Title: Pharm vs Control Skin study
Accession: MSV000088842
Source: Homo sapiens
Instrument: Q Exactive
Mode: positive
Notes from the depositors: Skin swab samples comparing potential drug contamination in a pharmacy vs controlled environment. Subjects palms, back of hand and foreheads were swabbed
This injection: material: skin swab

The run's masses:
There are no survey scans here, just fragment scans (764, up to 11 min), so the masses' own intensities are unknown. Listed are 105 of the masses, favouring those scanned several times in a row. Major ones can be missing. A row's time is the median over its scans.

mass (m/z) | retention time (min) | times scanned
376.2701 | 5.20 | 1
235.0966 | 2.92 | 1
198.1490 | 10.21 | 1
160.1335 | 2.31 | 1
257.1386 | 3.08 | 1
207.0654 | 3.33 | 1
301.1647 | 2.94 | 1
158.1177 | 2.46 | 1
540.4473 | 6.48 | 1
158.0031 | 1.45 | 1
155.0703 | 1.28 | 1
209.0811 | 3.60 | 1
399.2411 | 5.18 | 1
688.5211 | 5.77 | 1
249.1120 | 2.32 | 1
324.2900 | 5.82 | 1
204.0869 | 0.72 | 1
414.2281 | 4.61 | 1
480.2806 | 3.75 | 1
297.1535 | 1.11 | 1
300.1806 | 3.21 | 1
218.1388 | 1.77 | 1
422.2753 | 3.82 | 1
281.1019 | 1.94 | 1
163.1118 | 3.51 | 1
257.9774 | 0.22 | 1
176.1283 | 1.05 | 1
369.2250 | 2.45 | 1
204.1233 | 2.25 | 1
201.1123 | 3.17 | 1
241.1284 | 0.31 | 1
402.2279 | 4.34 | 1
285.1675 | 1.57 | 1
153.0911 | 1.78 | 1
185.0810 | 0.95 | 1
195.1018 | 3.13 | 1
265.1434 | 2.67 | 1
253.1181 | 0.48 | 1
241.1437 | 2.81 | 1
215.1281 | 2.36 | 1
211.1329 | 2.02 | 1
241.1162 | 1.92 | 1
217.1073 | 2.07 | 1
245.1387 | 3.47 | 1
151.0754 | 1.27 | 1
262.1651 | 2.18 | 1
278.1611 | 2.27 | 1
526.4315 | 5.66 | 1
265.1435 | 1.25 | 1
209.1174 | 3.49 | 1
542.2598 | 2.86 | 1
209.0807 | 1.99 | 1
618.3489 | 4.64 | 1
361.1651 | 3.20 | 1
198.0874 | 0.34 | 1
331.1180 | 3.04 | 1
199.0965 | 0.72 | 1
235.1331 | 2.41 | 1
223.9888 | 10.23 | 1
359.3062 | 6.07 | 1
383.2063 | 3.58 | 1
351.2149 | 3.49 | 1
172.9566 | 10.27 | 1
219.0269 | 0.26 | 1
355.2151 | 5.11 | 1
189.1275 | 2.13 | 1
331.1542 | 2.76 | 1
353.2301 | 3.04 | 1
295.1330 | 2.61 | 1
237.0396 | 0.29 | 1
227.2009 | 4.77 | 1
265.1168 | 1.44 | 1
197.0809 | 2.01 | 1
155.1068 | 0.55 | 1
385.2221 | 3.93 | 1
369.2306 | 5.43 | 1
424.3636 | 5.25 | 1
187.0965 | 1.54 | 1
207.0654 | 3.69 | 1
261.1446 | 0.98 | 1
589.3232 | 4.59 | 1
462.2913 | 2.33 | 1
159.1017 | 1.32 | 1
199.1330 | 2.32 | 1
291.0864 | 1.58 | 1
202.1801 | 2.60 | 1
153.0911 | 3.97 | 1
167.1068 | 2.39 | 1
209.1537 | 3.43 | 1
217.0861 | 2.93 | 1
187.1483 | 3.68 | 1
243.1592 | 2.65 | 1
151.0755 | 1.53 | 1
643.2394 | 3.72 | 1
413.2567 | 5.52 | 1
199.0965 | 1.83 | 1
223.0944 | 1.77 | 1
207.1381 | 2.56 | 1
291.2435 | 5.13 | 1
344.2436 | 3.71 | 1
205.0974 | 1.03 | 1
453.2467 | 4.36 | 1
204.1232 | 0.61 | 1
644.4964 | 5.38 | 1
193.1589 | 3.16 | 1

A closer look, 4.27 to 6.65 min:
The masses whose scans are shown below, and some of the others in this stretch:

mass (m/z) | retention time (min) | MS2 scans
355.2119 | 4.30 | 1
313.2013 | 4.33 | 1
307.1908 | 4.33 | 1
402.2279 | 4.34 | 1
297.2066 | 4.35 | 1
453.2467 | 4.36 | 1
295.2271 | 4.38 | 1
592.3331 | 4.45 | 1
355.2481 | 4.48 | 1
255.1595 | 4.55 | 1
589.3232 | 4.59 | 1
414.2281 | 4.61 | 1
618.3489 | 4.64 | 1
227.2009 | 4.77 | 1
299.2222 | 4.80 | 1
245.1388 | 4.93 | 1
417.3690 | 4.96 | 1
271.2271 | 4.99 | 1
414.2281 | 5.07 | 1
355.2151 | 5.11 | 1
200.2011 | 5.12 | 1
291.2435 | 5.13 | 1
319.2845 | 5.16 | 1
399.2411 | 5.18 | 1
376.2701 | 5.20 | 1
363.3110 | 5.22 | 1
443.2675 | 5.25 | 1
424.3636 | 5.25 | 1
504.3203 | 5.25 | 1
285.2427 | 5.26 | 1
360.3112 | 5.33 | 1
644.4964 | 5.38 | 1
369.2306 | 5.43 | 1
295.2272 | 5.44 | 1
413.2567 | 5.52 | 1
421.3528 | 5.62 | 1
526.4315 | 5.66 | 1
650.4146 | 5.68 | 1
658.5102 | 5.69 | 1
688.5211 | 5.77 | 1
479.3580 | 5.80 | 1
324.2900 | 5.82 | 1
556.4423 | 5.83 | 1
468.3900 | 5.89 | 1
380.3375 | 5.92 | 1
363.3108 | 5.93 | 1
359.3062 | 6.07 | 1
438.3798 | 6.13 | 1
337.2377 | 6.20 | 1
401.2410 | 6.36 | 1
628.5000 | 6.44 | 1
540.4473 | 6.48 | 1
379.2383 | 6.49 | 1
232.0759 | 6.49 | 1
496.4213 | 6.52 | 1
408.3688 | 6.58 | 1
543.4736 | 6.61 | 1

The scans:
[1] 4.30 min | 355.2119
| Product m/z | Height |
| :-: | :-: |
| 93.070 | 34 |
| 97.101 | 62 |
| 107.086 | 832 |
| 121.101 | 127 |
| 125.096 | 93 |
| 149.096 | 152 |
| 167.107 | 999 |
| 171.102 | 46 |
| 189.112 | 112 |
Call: Likely formula C19H30O6 ([M+H]+, ion C19H31O6+). Estimated probability 0.90.
Fragment ions:
- m/z 189.112 C9H17O4+
- m/z 171.102 C9H15O3+
- m/z 167.107 C10H15O2+
- m/z 149.096 C10H13O+
- m/z 125.096 C8H13O+
- m/z 121.101 C9H13+
- m/z 107.086 C8H11+
- m/z 97.101 C7H13+

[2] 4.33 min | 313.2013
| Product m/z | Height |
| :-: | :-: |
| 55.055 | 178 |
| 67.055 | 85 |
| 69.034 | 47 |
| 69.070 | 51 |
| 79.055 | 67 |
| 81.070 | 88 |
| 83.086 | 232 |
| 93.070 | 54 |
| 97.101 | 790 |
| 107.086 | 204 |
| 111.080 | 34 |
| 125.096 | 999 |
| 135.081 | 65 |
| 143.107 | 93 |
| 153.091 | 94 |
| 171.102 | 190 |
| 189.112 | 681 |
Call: Ion formula probably C17H29O5+. Estimated probability 0.88.
Fragment ions:
- m/z 189.112 C9H17O4+
- m/z 171.102 C9H15O3+
- m/z 153.091 C9H13O2+
- m/z 143.107 C8H15O2+
- m/z 135.081 C9H11O+
- m/z 125.096 C8H13O+
- m/z 107.086 C8H11+
- m/z 97.101 C7H13+
- m/z 93.070 C7H9+
- m/z 83.086 C6H11+
- m/z 81.070 C6H9+
- m/z 79.055 C6H7+
- m/z 69.070 C5H9+
- m/z 69.034 C4H5O+
- m/z 67.055 C5H7+
- m/z 55.055 C4H7+

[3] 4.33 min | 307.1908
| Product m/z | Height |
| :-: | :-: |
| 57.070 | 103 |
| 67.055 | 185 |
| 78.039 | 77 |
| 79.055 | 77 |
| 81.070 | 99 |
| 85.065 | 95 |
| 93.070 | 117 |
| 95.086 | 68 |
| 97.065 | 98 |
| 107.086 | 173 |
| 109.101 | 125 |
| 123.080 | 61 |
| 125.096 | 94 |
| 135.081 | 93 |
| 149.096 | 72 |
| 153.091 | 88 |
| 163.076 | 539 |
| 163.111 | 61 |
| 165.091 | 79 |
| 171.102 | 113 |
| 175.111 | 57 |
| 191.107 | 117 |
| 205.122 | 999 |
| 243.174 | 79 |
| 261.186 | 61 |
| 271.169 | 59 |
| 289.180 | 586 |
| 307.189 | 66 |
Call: Ion formula C18H27O4+; adduct and structure open. Estimated probability 1.00.
Fragment ions:
- m/z 307.189 C18H27O4+ precursor
- m/z 289.180 C18H25O3+ loss of H2O
- m/z 271.169 C18H23O2+ loss of 2 H2O
- m/z 261.186 C17H25O2+ loss of CH2O2
- m/z 243.174 C17H23O+ loss of CH2O2 + H2O
- m/z 205.122 C13H17O2+
- m/z 191.107 C12H15O2+
- m/z 175.111 C12H15O+
- m/z 171.102 C9H15O3+
- m/z 165.091 C10H13O2+
- m/z 163.111 C11H15O+
- m/z 163.076 C10H11O2+
- m/z 153.091 C9H13O2+
- m/z 149.096 C10H13O+
- m/z 135.081 C9H11O+
- m/z 125.096 C8H13O+
- m/z 123.080 C8H11O+
- m/z 109.101 C8H13+
- m/z 107.086 C8H11+
- m/z 97.065 C6H9O+
- m/z 95.086 C7H11+
- m/z 93.070 C7H9+
- m/z 85.065 C5H9O+
- m/z 81.070 C6H9+
- m/z 79.055 C6H7+
- m/z 67.055 C5H7+
- m/z 57.070 C4H9+

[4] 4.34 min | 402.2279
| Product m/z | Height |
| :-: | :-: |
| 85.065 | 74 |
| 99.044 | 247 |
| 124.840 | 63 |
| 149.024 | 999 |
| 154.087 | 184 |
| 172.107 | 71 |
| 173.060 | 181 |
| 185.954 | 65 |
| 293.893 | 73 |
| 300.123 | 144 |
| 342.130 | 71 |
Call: Ion formula probably C23H32NO5+. Estimated probability 0.87.
Fragment ions:
- m/z 300.123 C17H18NO4+
- m/z 173.060 C11H9O2+
- m/z 154.087 C8H12NO2+
- m/z 149.024 C8H5O3+
- m/z 99.044 C5H7O2+
- m/z 85.065 C5H9O+

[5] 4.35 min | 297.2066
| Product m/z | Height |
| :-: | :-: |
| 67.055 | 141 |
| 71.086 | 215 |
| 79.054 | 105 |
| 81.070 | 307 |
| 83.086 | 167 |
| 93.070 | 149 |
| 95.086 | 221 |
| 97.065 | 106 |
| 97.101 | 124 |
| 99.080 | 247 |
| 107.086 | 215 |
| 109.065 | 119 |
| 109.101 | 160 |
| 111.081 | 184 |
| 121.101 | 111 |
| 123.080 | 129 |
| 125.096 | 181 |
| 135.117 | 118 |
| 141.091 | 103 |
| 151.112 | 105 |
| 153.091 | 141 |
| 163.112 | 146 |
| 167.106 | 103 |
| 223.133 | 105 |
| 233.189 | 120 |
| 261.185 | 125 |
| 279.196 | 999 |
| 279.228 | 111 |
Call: Ion formula C17H29O4+; adduct and structure open. Estimated probability 0.95.
Fragment ions:
- m/z 279.196 C17H27O3+ loss of H2O
- m/z 261.185 C17H25O2+ loss of 2 H2O
- m/z 233.189 C16H25O+ loss of CH2O2 + H2O
- m/z 223.133 C13H19O3+ loss of C4H10O
- m/z 167.106 C10H15O2+
- m/z 163.112 C11H15O+
- m/z 153.091 C9H13O2+
- m/z 151.112 C10H15O+
- m/z 141.091 C8H13O2+
- m/z 135.117 C10H15+
- m/z 125.096 C8H13O+
- m/z 123.080 C8H11O+
- m/z 121.101 C9H13+
- m/z 111.081 C7H11O+
- m/z 109.101 C8H13+
- m/z 109.065 C7H9O+
- m/z 107.086 C8H11+
- m/z 99.080 C6H11O+
- m/z 97.101 C7H13+
- m/z 97.065 C6H9O+
- m/z 95.086 C7H11+
- m/z 93.070 C7H9+
- m/z 83.086 C6H11+
- m/z 81.070 C6H9+
- m/z 79.054 C6H7+
- m/z 71.086 C5H11+
- m/z 67.055 C5H7+

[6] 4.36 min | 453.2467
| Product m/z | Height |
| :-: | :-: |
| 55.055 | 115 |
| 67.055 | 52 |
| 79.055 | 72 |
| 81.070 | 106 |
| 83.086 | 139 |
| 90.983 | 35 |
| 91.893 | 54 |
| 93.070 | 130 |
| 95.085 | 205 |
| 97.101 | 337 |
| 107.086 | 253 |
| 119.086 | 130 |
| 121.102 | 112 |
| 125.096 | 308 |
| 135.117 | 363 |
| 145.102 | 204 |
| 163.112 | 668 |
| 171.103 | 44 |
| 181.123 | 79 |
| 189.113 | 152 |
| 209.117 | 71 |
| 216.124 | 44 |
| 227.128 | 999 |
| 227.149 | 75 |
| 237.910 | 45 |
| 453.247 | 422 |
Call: Ion formula C22H38NaO8+; adduct and structure open. This ion alone may not settle the call. Estimated probability 0.96.
Fragment ions:
- m/z 453.247 C22H38NaO8+ precursor
- m/z 227.128 C12H19O4+
- m/z 209.117 C12H17O3+
- m/z 189.113 C9H17O4+
- m/z 181.123 C11H17O2+
- m/z 171.103 C9H15O3+
- m/z 163.112 C11H15O+
- m/z 145.102 C11H13+
- m/z 135.117 C10H15+
- m/z 125.096 C8H13O+
- m/z 121.102 C9H13+
- m/z 119.086 C9H11+
- m/z 107.086 C8H11+
- m/z 97.101 C7H13+
- m/z 95.085 C7H11+
- m/z 93.070 C7H9+
- m/z 83.086 C6H11+
- m/z 81.070 C6H9+
- m/z 79.055 C6H7+
- m/z 67.055 C5H7+
- m/z 55.055 C4H7+

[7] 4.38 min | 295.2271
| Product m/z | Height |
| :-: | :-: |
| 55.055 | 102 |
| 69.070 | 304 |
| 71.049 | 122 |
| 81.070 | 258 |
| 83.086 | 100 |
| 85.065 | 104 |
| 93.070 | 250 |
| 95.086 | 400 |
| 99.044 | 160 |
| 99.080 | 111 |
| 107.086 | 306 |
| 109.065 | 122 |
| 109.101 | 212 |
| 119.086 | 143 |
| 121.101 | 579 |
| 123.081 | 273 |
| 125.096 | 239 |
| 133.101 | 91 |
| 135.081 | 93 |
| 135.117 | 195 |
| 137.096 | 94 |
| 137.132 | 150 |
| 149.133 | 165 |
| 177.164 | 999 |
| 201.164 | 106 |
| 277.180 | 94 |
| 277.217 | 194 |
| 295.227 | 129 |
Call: Likely formula C18H30O3 ([M+H]+, ion C18H31O3+). Estimated probability 0.91.
Fragment ions:
- m/z 295.227 C18H31O3+ precursor
- m/z 277.217 C18H29O2+ loss of H2O
- m/z 201.164 C15H21+
- m/z 177.164 C13H21+
- m/z 149.133 C11H17+
- m/z 137.132 C10H17+
- m/z 137.096 C9H13O+
- m/z 135.117 C10H15+
- m/z 135.081 C9H11O+
- m/z 133.101 C10H13+
- m/z 125.096 C8H13O+
- m/z 123.081 C8H11O+
- m/z 121.101 C9H13+
- m/z 119.086 C9H11+
- m/z 109.101 C8H13+
- m/z 109.065 C7H9O+
- m/z 107.086 C8H11+
- m/z 99.080 C6H11O+
- m/z 99.044 C5H7O2+
- m/z 95.086 C7H11+
- m/z 93.070 C7H9+
- m/z 85.065 C5H9O+
- m/z 83.086 C6H11+
- m/z 81.070 C6H9+
- m/z 71.049 C4H7O+
- m/z 69.070 C5H9+
- m/z 55.055 C4H7+

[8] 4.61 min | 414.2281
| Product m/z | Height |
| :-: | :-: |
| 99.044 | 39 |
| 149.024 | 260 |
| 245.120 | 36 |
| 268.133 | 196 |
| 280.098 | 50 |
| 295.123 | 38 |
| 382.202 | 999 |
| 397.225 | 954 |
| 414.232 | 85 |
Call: Ion formula probably C24H32NO5+. Estimated probability 0.74.
Fragment ions:
- m/z 414.232 C24H32NO5+ precursor
- m/z 397.225 C24H31NO4+•
- m/z 382.202 C23H28NO4+ loss of CH4O
- m/z 268.133 C17H18NO2+
- m/z 149.024 C8H5O3+

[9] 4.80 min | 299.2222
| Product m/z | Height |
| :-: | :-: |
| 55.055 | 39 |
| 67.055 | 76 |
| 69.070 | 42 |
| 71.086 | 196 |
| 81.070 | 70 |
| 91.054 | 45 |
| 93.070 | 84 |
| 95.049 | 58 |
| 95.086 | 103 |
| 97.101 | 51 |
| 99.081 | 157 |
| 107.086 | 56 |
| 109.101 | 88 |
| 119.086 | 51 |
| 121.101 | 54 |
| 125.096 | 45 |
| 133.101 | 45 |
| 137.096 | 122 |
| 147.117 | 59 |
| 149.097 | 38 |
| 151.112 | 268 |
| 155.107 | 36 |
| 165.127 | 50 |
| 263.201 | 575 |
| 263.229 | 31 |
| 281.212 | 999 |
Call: Likely formula C17H30O4 ([M+H]+, ion C17H31O4+). Estimated probability 0.85.
Fragment ions:
- m/z 281.212 C17H29O3+ loss of H2O
- m/z 263.201 C17H27O2+ loss of 2 H2O
- m/z 165.127 C11H17O+
- m/z 151.112 C10H15O+
- m/z 147.117 C11H15+
- m/z 137.096 C9H13O+
- m/z 133.101 C10H13+
- m/z 125.096 C8H13O+
- m/z 121.101 C9H13+
- m/z 119.086 C9H11+
- m/z 109.101 C8H13+
- m/z 107.086 C8H11+
- m/z 99.081 C6H11O+
- m/z 97.101 C7H13+
- m/z 95.086 C7H11+
- m/z 95.049 C6H7O+
- m/z 93.070 C7H9+
- m/z 91.054 C7H7+
- m/z 81.070 C6H9+
- m/z 71.086 C5H11+
- m/z 69.070 C5H9+
- m/z 67.055 C5H7+

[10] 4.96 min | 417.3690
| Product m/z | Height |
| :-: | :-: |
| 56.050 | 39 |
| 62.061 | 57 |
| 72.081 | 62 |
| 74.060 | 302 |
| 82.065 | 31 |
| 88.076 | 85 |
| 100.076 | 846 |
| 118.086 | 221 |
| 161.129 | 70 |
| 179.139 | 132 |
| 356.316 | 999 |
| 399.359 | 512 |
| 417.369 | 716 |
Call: Ion formula probably C23H49N2O4+. Estimated probability 0.83.
Fragment ions:
- m/z 417.369 C23H49N2O4+ precursor
- m/z 399.359 C23H47N2O3+ loss of H2O
- m/z 356.316 C21H42NO3+ loss of C2H7NO
- m/z 179.139 C7H19N2O3+
- m/z 161.129 C7H17N2O2+
- m/z 118.086 C5H12NO2+
- m/z 100.076 C5H10NO+
- m/z 88.076 C4H10NO+
- m/z 74.060 C3H8NO+
- m/z 72.081 C4H10N+
- m/z 62.061 C2H8NO+

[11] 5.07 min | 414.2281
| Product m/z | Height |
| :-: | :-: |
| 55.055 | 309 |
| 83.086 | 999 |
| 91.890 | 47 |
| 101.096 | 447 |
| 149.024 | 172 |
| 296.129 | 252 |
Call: Ion formula probably C24H32NO5+. Estimated probability 0.74.
Fragment ions:
- m/z 296.129 C18H18NO3+
- m/z 149.024 C8H5O3+
- m/z 101.096 C6H13O+
- m/z 83.086 C6H11+
- m/z 55.055 C4H7+

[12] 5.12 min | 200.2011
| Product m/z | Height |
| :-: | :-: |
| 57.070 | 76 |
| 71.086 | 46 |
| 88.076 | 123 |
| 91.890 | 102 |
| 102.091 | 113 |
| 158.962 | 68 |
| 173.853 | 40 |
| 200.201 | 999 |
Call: Likely formula C12H25NO ([M+H]+, ion C12H26NO+). Estimated probability 0.97.
Fragment ions:
- m/z 200.201 C12H26NO+ precursor
- m/z 102.091 C5H12NO+ loss of C7H14
- m/z 88.076 C4H10NO+
- m/z 71.086 C5H11+
- m/z 57.070 C4H9+
Candidates for C12H25NO [M+H]+, with the chance of each:
- 4-octylmorpholine, CCCCCCCCN1CCOCC1: 0.42
- Dodecanamide, CCCCCCCCCCCC(N)=O: 0.26
- 4-(6-methylheptyl)morpholine, CC(C)CCCCCN1CCOCC1: 0.05
- other: 0.27

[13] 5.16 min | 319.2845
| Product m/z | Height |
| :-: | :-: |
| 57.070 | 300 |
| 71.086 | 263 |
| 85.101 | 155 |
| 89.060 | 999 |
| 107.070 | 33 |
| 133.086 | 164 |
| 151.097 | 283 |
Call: [M+H]+, C18H38O4, CCCCCCCCCCCCOCCOCCOCCO, Triethylene Glycol Monododecyl Ether [level 2] Chain isomers are possible.
Fragment ions:
- m/z 151.097 C6H15O4+
- m/z 107.070 C4H11O3+
- m/z 85.101 C6H13+
- m/z 71.086 C5H11+
- m/z 57.070 C4H9+

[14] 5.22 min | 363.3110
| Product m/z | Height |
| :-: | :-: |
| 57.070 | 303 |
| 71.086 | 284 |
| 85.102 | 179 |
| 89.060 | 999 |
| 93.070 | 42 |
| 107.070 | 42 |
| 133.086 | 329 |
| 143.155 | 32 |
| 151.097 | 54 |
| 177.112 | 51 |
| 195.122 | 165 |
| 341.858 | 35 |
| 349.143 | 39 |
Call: Formula C20H42O5, ion [M+H]+. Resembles 3,6,9,12-Tetraoxatetracosan-1-ol (CCCCCCCCCCCCOCCOCCOCCOCCO) but not peak for peak; possibly an isomer. Branching and double-bond position are not determined by this spectrum.
Fragment ions:
- m/z 195.122 C8H19O5+
- m/z 151.097 C6H15O4+
- m/z 107.070 C4H11O3+
- m/z 85.102 C6H13+
- m/z 71.086 C5H11+
- m/z 57.070 C4H9+

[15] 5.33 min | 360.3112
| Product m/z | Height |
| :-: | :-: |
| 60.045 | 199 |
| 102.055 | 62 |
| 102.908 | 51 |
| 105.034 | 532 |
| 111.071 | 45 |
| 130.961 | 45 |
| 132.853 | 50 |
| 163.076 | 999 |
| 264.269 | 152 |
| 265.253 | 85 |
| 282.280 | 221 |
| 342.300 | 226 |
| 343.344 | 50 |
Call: Ion formula C20H42NO4+; adduct and structure open. Estimated probability 1.00.
Fragment ions:
- m/z 342.300 C20H40NO3+ loss of H2O
- m/z 282.280 C18H36NO+ loss of C2H6O3
- m/z 265.253 C18H33O+
- m/z 264.269 C18H34N+
- m/z 105.034 C7H5O+
- m/z 102.055 C4H8NO2+
- m/z 60.045 C2H6NO+

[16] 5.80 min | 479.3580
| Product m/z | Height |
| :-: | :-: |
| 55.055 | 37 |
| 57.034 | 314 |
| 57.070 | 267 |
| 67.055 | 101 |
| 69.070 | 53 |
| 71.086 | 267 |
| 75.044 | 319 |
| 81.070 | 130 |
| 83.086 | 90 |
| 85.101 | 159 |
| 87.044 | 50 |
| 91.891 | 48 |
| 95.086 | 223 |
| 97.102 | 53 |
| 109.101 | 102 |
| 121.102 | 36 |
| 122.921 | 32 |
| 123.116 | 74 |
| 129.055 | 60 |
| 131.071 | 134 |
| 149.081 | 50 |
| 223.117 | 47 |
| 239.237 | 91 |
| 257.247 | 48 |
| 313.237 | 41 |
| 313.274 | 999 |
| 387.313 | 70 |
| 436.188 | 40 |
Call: Likely formula C25H50O8 ([M+H]+, ion C25H51O8+). Estimated probability 0.98.
Fragment ions:
- m/z 313.274 C19H37O3+
- m/z 239.237 C16H31O+
- m/z 223.117 C9H19O6+
- m/z 149.081 C6H13O4+
- m/z 131.071 C6H11O3+
- m/z 129.055 C6H9O3+
- m/z 123.116 C9H15+
- m/z 109.101 C8H13+
- m/z 97.102 C7H13+
- m/z 95.086 C7H11+
- m/z 87.044 C4H7O2+
- m/z 85.101 C6H13+
- m/z 83.086 C6H11+
- m/z 81.070 C6H9+
- m/z 75.044 C3H7O2+
- m/z 71.086 C5H11+
- m/z 69.070 C5H9+
- m/z 67.055 C5H7+
- m/z 57.070 C4H9+
- m/z 57.034 C3H5O+
Candidates for C25H50O8 [M+H]+, with the chance of each:
- CCCCCCCCCCCCCCCC(=O)OCC(O)COCC(O)COCC(O)CO (in silico): 0.11
- 1,3-bis(2,3-dihydroxypropoxy)propan-2-yl hexadecanoate, CCCCCCCCCCCCCCCC(=O)OC(COCC(O)CO)COCC(O)CO: 0.07
- 1,1-bis(2,3-dihydroxypropoxy)propan-2-yl hexadecanoate, CCCCCCCCCCCCCCCC(=O)OC(C)C(OCC(O)CO)OCC(O)CO: 0.06
- other: 0.76

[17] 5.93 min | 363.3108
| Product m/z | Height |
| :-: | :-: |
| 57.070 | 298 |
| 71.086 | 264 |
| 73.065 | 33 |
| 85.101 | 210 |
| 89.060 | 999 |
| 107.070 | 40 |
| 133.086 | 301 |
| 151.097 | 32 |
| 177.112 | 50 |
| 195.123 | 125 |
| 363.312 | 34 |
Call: [M+H]+, C20H42O5, CCCCCCCCCCCCOCCOCCOCCOCCO, 3,6,9,12-Tetraoxatetracosan-1-ol [level 2] Chain, branch and double-bond positions are not determined.
Fragment ions:
- m/z 363.312 C20H43O5+ precursor
- m/z 195.123 C8H19O5+
- m/z 151.097 C6H15O4+
- m/z 107.070 C4H11O3+
- m/z 85.101 C6H13+
- m/z 73.065 C4H9O+
- m/z 71.086 C5H11+
- m/z 57.070 C4H9+

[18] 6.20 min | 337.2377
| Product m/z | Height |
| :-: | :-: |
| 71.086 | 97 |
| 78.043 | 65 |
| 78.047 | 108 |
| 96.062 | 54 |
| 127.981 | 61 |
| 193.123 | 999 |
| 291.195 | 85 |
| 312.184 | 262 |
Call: Ion formula C20H33O4+; adduct and structure open. Estimated probability 0.99.
Fragment ions:
- m/z 291.195 C18H27O3+ loss of C2H6O
- m/z 193.123 C12H17O2+
- m/z 78.047 C6H6+•
- m/z 71.086 C5H11+

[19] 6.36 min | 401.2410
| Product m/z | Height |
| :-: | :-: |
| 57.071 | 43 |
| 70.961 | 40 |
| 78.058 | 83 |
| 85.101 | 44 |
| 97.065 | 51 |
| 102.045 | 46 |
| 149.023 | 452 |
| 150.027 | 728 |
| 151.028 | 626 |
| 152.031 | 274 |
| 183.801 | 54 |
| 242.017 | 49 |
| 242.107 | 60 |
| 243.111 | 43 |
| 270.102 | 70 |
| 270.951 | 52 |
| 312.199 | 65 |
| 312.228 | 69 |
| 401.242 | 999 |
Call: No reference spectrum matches. No confident formula. Fragments with one fitting formula: 97.065 C6H9O+, 85.101 C6H13+.

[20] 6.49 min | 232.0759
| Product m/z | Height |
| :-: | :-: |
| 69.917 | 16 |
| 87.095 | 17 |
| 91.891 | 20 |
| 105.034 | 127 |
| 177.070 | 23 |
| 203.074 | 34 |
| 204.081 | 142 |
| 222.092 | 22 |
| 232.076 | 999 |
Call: Ion formula C16H10NO+; adduct and structure open. Estimated probability 1.00.
Fragment ions:
- m/z 232.076 C16H10NO+ precursor
- m/z 204.081 C15H10N+ loss of CO
- m/z 203.074 C15H9N+•
- m/z 177.070 C14H9+ loss of C2HNO
- m/z 105.034 C7H5O+

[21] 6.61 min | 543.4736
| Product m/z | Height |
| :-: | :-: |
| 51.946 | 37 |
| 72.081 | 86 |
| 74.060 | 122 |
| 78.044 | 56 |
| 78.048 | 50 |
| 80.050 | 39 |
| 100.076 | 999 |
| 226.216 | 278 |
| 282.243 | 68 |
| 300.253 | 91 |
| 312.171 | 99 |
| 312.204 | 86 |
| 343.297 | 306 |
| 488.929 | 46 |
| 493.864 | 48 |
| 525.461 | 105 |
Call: Ion formula C31H63N2O5+; adduct and structure open. Estimated probability 0.98. Likely class: Fatty Acyls.
Fragment ions:
- m/z 343.297 C19H39N2O3+
- m/z 300.253 C17H34NO3+
- m/z 282.243 C17H32NO2+
- m/z 226.216 C14H28NO+
- m/z 100.076 C5H10NO+
- m/z 74.060 C3H8NO+
- m/z 72.081 C4H10N+
Candidates for C31H62N2O5 [M+H]+, with the chance of each:
- CCCCCCCCCCCC(=O)N(CCO)CC(O)CN(CCO)C(=O)CCCCCCCCCCC: 0.34
- other: 0.66

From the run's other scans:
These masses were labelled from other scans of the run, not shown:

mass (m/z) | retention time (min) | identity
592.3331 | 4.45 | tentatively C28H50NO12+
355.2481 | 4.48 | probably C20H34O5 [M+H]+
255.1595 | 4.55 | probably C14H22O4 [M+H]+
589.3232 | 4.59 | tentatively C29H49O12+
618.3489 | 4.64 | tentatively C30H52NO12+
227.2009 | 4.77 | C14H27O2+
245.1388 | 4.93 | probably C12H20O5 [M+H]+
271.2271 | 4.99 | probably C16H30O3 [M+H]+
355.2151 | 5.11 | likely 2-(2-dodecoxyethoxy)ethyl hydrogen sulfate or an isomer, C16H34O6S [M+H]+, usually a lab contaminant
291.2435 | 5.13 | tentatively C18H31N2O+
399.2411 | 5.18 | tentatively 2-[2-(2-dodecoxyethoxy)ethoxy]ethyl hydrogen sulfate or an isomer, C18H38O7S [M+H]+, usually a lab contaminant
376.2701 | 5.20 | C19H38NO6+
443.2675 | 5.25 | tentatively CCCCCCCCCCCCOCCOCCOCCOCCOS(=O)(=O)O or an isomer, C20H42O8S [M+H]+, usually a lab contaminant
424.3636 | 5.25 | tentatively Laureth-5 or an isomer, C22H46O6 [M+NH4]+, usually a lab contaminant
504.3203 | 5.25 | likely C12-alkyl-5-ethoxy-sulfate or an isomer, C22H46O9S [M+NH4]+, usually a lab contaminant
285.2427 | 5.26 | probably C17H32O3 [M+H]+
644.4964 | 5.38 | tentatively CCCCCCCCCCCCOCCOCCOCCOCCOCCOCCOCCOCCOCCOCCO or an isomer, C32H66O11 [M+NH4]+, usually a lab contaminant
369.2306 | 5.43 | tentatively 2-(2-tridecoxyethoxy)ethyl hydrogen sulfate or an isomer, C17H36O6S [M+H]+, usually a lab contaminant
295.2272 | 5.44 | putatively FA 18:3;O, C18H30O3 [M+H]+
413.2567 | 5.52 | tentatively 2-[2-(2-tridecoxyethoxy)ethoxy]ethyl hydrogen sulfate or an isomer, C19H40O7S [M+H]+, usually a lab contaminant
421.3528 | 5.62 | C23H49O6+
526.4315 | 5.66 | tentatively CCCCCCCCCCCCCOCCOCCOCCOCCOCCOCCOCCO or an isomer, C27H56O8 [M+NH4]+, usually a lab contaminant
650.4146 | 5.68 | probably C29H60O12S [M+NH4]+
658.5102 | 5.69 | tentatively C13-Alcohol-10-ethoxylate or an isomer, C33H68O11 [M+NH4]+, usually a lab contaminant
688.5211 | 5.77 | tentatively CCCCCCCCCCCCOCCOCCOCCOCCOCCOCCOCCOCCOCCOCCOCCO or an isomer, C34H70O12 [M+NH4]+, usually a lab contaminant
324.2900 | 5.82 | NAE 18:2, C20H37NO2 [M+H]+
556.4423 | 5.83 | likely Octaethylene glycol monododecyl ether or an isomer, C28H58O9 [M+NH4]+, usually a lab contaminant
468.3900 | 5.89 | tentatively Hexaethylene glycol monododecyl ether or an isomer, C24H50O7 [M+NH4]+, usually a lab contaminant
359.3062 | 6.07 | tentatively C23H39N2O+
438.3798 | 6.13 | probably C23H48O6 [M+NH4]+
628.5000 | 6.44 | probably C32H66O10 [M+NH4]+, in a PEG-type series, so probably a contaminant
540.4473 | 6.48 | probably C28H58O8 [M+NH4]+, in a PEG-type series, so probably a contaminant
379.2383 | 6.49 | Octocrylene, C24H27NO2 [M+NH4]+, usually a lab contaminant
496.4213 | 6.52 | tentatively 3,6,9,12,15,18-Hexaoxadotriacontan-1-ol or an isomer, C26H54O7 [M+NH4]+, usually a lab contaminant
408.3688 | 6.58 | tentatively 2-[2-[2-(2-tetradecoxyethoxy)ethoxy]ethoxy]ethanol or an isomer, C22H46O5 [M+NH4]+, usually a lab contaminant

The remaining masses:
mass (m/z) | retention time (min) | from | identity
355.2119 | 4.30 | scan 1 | probably C19H30O6 [M+H]+
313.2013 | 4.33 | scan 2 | tentatively C17H29O5+
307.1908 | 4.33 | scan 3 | C18H27O4+
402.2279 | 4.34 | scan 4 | tentatively C23H32NO5+
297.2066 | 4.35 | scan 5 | C17H29O4+
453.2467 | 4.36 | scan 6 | probably C22H38NaO8+
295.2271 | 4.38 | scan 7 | probably C18H30O3 [M+H]+
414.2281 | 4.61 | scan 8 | tentatively C24H32NO5+
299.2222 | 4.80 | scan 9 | probably C17H30O4 [M+H]+
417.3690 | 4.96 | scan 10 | tentatively C23H49N2O4+
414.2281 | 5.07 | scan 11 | tentatively C24H32NO5+
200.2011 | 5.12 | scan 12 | probably C12H25NO [M+H]+
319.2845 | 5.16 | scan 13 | putatively Triethylene Glycol Monododecyl Ether or an isomer, C18H38O4 [M+H]+, usually a lab contaminant
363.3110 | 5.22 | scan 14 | tentatively 3,6,9,12-Tetraoxatetracosan-1-ol or an isomer, C20H42O5 [M+H]+, usually a lab contaminant
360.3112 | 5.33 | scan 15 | C20H42NO4+
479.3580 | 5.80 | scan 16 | probably C25H50O8 [M+H]+
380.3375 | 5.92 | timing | probably [M+NH4]+ of the molecule that gives 363.3108 (putatively 3,6,9,12-Tetraoxatetracosan-1-ol or an isomer), usually a lab contaminant
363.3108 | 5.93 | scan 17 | putatively 3,6,9,12-Tetraoxatetracosan-1-ol or an isomer, C20H42O5 [M+H]+, usually a lab contaminant
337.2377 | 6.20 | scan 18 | C20H33O4+
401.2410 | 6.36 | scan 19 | no label
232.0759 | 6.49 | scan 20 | C16H10NO+
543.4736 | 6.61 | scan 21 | C31H63N2O5+

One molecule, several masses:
- At 5.93 min, 2 masses probably come from one molecule, putatively 3,6,9,12-Tetraoxatetracosan-1-ol or an isomer (C20H42O5), usually a lab contaminant: 363.3108 [M+H]+ and 380.3375 [M+NH4]+.